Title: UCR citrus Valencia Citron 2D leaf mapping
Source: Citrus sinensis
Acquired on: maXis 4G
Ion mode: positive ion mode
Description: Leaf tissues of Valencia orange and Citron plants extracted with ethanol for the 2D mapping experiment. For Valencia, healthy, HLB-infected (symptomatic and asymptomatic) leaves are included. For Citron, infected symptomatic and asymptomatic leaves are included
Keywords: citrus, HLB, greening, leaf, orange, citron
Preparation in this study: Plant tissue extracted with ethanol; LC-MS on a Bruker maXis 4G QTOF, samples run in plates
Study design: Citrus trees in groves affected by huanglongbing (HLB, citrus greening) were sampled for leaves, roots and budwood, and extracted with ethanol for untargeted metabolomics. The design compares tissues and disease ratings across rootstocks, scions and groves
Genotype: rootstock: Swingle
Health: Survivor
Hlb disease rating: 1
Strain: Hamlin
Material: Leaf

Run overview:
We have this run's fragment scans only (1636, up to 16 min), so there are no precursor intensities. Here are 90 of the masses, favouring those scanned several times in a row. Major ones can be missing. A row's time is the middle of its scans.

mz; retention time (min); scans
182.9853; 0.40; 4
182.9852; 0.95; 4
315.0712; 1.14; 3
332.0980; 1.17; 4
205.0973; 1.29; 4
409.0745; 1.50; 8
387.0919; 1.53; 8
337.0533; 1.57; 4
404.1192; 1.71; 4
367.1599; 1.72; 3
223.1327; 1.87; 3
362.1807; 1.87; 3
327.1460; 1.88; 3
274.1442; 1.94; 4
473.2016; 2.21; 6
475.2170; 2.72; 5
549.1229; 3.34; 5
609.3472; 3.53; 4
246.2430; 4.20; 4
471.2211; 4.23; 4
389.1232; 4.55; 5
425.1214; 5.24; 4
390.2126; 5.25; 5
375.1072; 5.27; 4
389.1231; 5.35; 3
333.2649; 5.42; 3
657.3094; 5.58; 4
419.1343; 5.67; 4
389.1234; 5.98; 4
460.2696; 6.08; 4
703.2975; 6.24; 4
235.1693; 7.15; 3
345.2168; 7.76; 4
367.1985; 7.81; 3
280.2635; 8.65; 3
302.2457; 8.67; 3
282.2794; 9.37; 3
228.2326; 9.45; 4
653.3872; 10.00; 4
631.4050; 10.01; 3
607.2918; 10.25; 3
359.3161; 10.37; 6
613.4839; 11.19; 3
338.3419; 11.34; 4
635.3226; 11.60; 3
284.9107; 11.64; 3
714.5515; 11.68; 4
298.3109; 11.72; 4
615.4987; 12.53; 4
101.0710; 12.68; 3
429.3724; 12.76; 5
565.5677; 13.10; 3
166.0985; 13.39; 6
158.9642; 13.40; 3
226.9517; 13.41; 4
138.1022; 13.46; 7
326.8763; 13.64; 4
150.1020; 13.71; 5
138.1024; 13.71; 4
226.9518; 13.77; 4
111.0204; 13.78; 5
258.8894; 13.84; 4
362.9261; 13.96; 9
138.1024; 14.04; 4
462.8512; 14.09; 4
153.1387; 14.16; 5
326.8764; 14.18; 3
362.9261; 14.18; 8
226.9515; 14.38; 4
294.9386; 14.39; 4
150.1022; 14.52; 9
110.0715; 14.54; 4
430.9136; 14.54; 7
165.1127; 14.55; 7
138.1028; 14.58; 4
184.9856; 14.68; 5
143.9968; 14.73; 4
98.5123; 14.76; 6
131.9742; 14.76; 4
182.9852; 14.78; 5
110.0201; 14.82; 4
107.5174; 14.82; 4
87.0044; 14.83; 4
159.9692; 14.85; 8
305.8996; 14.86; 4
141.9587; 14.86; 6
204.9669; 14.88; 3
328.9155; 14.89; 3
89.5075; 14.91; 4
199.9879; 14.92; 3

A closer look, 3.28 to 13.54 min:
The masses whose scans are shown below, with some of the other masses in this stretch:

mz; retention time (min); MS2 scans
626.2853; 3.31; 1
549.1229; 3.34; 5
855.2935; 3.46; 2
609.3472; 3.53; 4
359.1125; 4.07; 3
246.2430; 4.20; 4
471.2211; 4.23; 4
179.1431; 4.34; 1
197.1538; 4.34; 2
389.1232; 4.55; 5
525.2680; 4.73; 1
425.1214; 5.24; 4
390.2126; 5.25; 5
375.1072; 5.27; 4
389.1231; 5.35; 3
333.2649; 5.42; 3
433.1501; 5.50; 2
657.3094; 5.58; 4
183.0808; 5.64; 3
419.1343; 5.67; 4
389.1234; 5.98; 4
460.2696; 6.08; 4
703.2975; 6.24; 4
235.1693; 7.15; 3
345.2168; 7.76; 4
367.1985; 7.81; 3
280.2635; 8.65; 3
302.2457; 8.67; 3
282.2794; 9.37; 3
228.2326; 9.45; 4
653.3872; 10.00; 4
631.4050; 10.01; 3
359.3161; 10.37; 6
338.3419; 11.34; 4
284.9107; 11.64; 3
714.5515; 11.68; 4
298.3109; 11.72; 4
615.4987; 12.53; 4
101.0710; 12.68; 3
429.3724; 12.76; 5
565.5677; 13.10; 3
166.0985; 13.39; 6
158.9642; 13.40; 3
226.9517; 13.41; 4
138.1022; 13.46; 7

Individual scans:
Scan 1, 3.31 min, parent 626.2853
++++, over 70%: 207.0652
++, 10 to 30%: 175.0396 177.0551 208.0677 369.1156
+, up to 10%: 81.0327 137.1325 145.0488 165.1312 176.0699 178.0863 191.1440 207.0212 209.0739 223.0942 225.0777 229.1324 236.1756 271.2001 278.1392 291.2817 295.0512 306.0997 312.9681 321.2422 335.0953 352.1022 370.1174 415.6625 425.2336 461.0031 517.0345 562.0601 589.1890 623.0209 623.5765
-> Ion formula probably C36H40N3O7+.
Peaks:
175.0396 C10H7O3+
177.0551 C10H9O3+
207.0652 C11H11O4+
278.1392 C15H20NO4+
425.2336 C26H33O5+

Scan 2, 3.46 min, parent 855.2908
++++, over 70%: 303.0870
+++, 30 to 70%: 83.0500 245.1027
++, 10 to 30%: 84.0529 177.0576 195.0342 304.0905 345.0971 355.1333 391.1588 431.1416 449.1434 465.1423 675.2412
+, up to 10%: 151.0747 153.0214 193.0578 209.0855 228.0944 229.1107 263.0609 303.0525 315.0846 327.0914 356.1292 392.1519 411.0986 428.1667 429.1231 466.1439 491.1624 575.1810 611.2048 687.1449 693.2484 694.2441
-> C39H51O21+; most likely C39H50O21 as [M+H]+. No structure assigned.
Peaks:
83.0500 C5H7O+
151.0747 C9H11O2+
245.1027 C11H17O6+
263.0609 C6H15O11+
303.0870 C16H15O6+
315.0846 C17H15O6+
327.0914 C11H19O11+
345.0971 C18H17O7+
355.1333 C24H19O3+
391.1588 C17H27O10+
449.1434 C22H25O10+
491.1624 C17H31O16+
575.1810 C21H35O18+
611.2048 C21H39O20+
675.2412 C37H39O12+
687.1449 C28H31O20+ loss of C11H20O

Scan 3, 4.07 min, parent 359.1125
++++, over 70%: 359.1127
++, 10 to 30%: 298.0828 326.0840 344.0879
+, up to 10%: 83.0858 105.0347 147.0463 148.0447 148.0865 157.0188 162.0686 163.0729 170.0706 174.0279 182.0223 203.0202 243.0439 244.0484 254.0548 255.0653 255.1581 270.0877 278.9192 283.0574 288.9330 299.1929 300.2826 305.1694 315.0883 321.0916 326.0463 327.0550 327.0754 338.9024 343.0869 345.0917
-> C19H19O7+; most likely C19H18O7 as [M+H]+. No structure assigned. Likely class: Flavonoids.
Peaks:
83.0858 C6H11+
105.0347 C7H5O+
203.0202 C7H7O7+ loss of C12H12
255.0653 C15H11O4+ loss of C4H8O3
283.0574 C16H11O5+ loss of C3H8O2
315.0883 C17H15O6+ loss of C2H4O
359.1127 precursor
Chance of each structure for C19H18O7 [M+H]+:
0.19 COc1cc(OC)c2c(=O)c(O)c(-c3ccc(OC)c(OC)c3)oc2c1
0.09 4-(3-hydroxy-4-methoxyphenyl)-6,7,8-trimethoxychromen-2-one, COc1ccc(-c2cc(=O)oc3c(OC)c(OC)c(OC)cc23)cc1O
0.03 COc1ccc(-c2oc3cc(OC)c(OC)c(O)c3c(=O)c2C)cc1O
0.69 something else

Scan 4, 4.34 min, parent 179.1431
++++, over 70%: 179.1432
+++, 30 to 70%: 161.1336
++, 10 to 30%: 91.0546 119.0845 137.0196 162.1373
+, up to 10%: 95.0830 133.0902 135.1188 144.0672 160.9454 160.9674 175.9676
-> C12H19O+; most likely C12H18O as [M+H]+. No structure assigned.
Peaks:
91.0546 C7H7+ loss of C5H12O
119.0845 C9H11+ loss of C3H8O
161.1336 C12H17+ loss of H2O
179.1432 precursor
Chance of each structure for C12H18O [M+H]+:
0.14 2-cyclohexylidenecyclohexan-1-one, O=C1CCCCC1=C1CCCCC1
0.11 Bicyclo[4.3.0]nonan-2-one, 8-isopropylidene-, CC(C)=C1CC2CCCC(=O)C2C1
0.05 2-(cyclohexen-1-yl)cyclohexan-1-one, O=C1CCCCC1C1=CCCCC1
0.70 something else

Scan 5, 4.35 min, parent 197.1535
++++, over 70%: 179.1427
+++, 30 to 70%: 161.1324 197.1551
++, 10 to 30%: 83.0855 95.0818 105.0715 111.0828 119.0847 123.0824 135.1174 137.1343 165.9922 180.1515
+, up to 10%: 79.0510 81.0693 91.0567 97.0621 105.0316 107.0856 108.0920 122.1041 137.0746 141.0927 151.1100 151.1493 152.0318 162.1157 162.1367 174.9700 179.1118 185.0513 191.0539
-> The ion is C12H21O2+.
Peaks:
81.0693 C6H9+ loss of C6H12O2
83.0855 C6H11+ loss of C6H10O2
107.0856 C8H11+ loss of C4H10O2
119.0847 C9H11+
135.1174 C10H15+ loss of C2H6O2
151.1493 C11H19+ loss of CH2O2
161.1324 C12H17+ loss of 2 H2O
179.1427 C12H19O+ loss of H2O
197.1551 precursor

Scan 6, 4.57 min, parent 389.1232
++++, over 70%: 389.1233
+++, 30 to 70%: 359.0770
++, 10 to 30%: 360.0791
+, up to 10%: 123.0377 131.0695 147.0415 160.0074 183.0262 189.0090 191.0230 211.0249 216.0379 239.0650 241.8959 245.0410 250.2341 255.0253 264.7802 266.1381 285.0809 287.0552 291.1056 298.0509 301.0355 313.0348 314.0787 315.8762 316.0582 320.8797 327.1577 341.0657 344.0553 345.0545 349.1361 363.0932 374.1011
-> C20H21O8+; most likely C20H20O8 as [M+H]+. No structure assigned.
Peaks:
211.0249 C9H7O6+ loss of C11H14O2
287.0552 C15H11O6+ loss of C5H10O2
301.0355 C15H9O7+ loss of C5H12O
341.0657 C18H13O7+
359.0770 C18H15O8+ loss of C2H6
389.1233 precursor

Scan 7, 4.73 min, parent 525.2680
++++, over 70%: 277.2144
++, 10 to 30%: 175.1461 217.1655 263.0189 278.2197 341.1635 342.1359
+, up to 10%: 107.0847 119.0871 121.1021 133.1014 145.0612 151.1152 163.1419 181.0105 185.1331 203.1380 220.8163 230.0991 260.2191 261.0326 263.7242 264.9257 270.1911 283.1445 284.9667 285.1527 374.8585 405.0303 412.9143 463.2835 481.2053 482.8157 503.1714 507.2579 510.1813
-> Low-mass fragments fit 133.1014 C10H13+, 121.1021 C9H13+.

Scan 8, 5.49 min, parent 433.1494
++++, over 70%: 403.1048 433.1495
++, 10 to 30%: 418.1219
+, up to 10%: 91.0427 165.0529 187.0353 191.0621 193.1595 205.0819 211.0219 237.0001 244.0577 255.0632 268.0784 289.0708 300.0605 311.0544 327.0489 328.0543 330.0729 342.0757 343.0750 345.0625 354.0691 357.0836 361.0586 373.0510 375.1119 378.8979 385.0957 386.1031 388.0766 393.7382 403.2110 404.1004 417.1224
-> C22H25O9+; most likely C22H24O9 as [M+H]+. No structure assigned.
Peaks:
211.0219 C9H7O6+
289.0708 C15H13O6+ loss of C7H12O3
345.0625 C17H13O8+ loss of C5H12O
403.1048 C20H19O9+ loss of C2H6
433.1495 precursor
Chance of each structure for C22H24O9 [M+H]+:
0.09 Agecorynin C, COc1cc(OC)c(-c2cc(=O)c3c(OC)c(OC)c(OC)c(OC)c3o2)cc1OC
0.06 COc1c(O)ccc2c(C3OC(CO)C(O)C(O)C3O)c3cc(C)cc(O)c3c(O)c12
0.85 something else

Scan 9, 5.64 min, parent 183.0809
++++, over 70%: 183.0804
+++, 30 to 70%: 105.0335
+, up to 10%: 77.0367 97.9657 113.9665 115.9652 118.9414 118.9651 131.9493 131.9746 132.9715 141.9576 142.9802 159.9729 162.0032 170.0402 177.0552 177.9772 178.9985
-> Benzophenone, O=C(c1ccccc1)c1ccccc1; C13H10O, [M+H]+. No standard was run.
Peaks:
105.0335 C7H5O+ benzoyl
183.0804 precursor
Chance of each structure for C13H10O [M+H]+:
0.91 Benzophenone, O=C(c1ccccc1)c1ccccc1
0.09 something else

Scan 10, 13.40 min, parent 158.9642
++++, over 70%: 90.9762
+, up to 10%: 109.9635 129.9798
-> Reads as salt cluster ion. This scan alone may not settle the call.

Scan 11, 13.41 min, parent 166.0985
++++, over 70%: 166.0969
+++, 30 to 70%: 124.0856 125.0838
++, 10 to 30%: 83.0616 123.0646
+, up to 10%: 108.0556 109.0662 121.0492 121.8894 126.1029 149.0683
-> Ion formula probably C8H12N3O+. This scan alone may not settle the call.
Peaks:
83.0616 C4H7N2+ loss of C4H5NO
108.0556 C5H6N3+ loss of C3H6O
124.0856 C6H10N3+ loss of C2H2O
166.0969 precursor

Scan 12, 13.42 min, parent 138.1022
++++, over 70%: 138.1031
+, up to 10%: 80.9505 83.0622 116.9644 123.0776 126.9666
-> Ion formula probably C7H12N3+.

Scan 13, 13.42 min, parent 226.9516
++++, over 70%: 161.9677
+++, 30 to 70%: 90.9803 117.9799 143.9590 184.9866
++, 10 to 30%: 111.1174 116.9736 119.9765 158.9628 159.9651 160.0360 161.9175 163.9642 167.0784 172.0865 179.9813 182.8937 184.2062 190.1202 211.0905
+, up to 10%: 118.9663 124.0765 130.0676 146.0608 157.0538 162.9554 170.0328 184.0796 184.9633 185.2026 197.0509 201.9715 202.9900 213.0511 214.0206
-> Reads as salt cluster ion. This scan alone may not settle the call.

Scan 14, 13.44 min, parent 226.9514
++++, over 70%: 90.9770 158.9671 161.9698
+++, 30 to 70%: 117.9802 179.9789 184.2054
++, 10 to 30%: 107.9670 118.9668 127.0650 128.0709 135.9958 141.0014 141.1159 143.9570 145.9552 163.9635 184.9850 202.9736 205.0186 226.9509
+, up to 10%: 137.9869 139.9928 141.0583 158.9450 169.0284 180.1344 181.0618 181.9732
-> Reads as salt cluster ion. This scan alone may not settle the call.

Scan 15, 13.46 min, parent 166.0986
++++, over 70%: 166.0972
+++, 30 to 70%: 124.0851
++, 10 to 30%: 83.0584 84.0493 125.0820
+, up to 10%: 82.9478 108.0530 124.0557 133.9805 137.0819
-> The ion is C8H12N3O+. This scan alone may not settle the call.

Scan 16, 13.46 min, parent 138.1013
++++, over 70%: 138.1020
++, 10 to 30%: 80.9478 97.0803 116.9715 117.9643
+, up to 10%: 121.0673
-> The ion is C7H12N3+. This scan alone may not settle the call.

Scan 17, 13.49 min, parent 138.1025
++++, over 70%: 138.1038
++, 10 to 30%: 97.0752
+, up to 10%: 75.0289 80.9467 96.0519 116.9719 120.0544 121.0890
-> The ion is C7H12N3+. This scan alone may not settle the call.

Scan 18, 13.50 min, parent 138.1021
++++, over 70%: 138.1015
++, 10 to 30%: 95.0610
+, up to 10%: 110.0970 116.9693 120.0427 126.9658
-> C7H12N3+; most likely C7H11N3 as [M+H]+. No structure assigned.

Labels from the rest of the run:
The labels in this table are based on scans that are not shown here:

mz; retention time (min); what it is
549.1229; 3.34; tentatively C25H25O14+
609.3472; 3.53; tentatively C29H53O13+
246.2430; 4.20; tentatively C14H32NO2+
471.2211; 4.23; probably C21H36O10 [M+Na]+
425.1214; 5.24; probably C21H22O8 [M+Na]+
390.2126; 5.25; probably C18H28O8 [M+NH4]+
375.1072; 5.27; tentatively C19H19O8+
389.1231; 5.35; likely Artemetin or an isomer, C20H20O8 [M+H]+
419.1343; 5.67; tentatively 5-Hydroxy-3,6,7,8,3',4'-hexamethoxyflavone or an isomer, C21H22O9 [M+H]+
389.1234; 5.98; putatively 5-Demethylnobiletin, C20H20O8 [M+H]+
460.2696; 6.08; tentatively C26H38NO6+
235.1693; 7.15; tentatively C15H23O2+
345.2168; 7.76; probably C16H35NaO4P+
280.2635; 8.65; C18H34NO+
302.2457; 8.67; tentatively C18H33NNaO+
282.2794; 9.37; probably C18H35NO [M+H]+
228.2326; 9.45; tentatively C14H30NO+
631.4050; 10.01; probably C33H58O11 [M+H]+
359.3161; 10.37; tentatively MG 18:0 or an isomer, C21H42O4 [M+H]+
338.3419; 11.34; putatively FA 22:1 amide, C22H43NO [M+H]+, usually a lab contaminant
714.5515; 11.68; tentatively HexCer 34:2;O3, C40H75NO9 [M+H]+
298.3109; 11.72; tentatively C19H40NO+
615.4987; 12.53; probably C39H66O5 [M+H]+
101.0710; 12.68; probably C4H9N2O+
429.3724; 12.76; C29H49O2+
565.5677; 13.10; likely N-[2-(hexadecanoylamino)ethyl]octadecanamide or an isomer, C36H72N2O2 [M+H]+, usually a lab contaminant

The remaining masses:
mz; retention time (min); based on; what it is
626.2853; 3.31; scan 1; tentatively C36H40N3O7+
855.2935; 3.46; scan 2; probably C39H50O21 [M+H]+
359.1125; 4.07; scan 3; probably C19H18O7 [M+H]+
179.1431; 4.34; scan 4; probably C12H18O [M+H]+
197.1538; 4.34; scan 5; C12H21O2+
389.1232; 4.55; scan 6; probably C20H20O8 [M+H]+
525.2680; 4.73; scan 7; unlabelled
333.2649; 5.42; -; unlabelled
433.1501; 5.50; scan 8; probably C22H24O9 [M+H]+
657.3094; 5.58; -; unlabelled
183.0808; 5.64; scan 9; Benzophenone, C13H10O [M+H]+, usually a lab contaminant
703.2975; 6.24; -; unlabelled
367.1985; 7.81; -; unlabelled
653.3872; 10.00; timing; probably [M+Na]+ of the molecule that gives 631.4050 (C33H58O11)
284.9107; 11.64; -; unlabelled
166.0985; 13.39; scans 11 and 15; tentatively C8H12N3O+
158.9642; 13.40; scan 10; probably a salt cluster ion
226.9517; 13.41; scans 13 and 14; probably a salt cluster ion
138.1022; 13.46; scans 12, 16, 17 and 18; probably C7H11N3 [M+H]+

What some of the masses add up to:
- At 10.01 min, 2 masses probably come from one molecule, C33H58O11: 631.4050 [M+H]+ and 653.3872 [M+Na]+.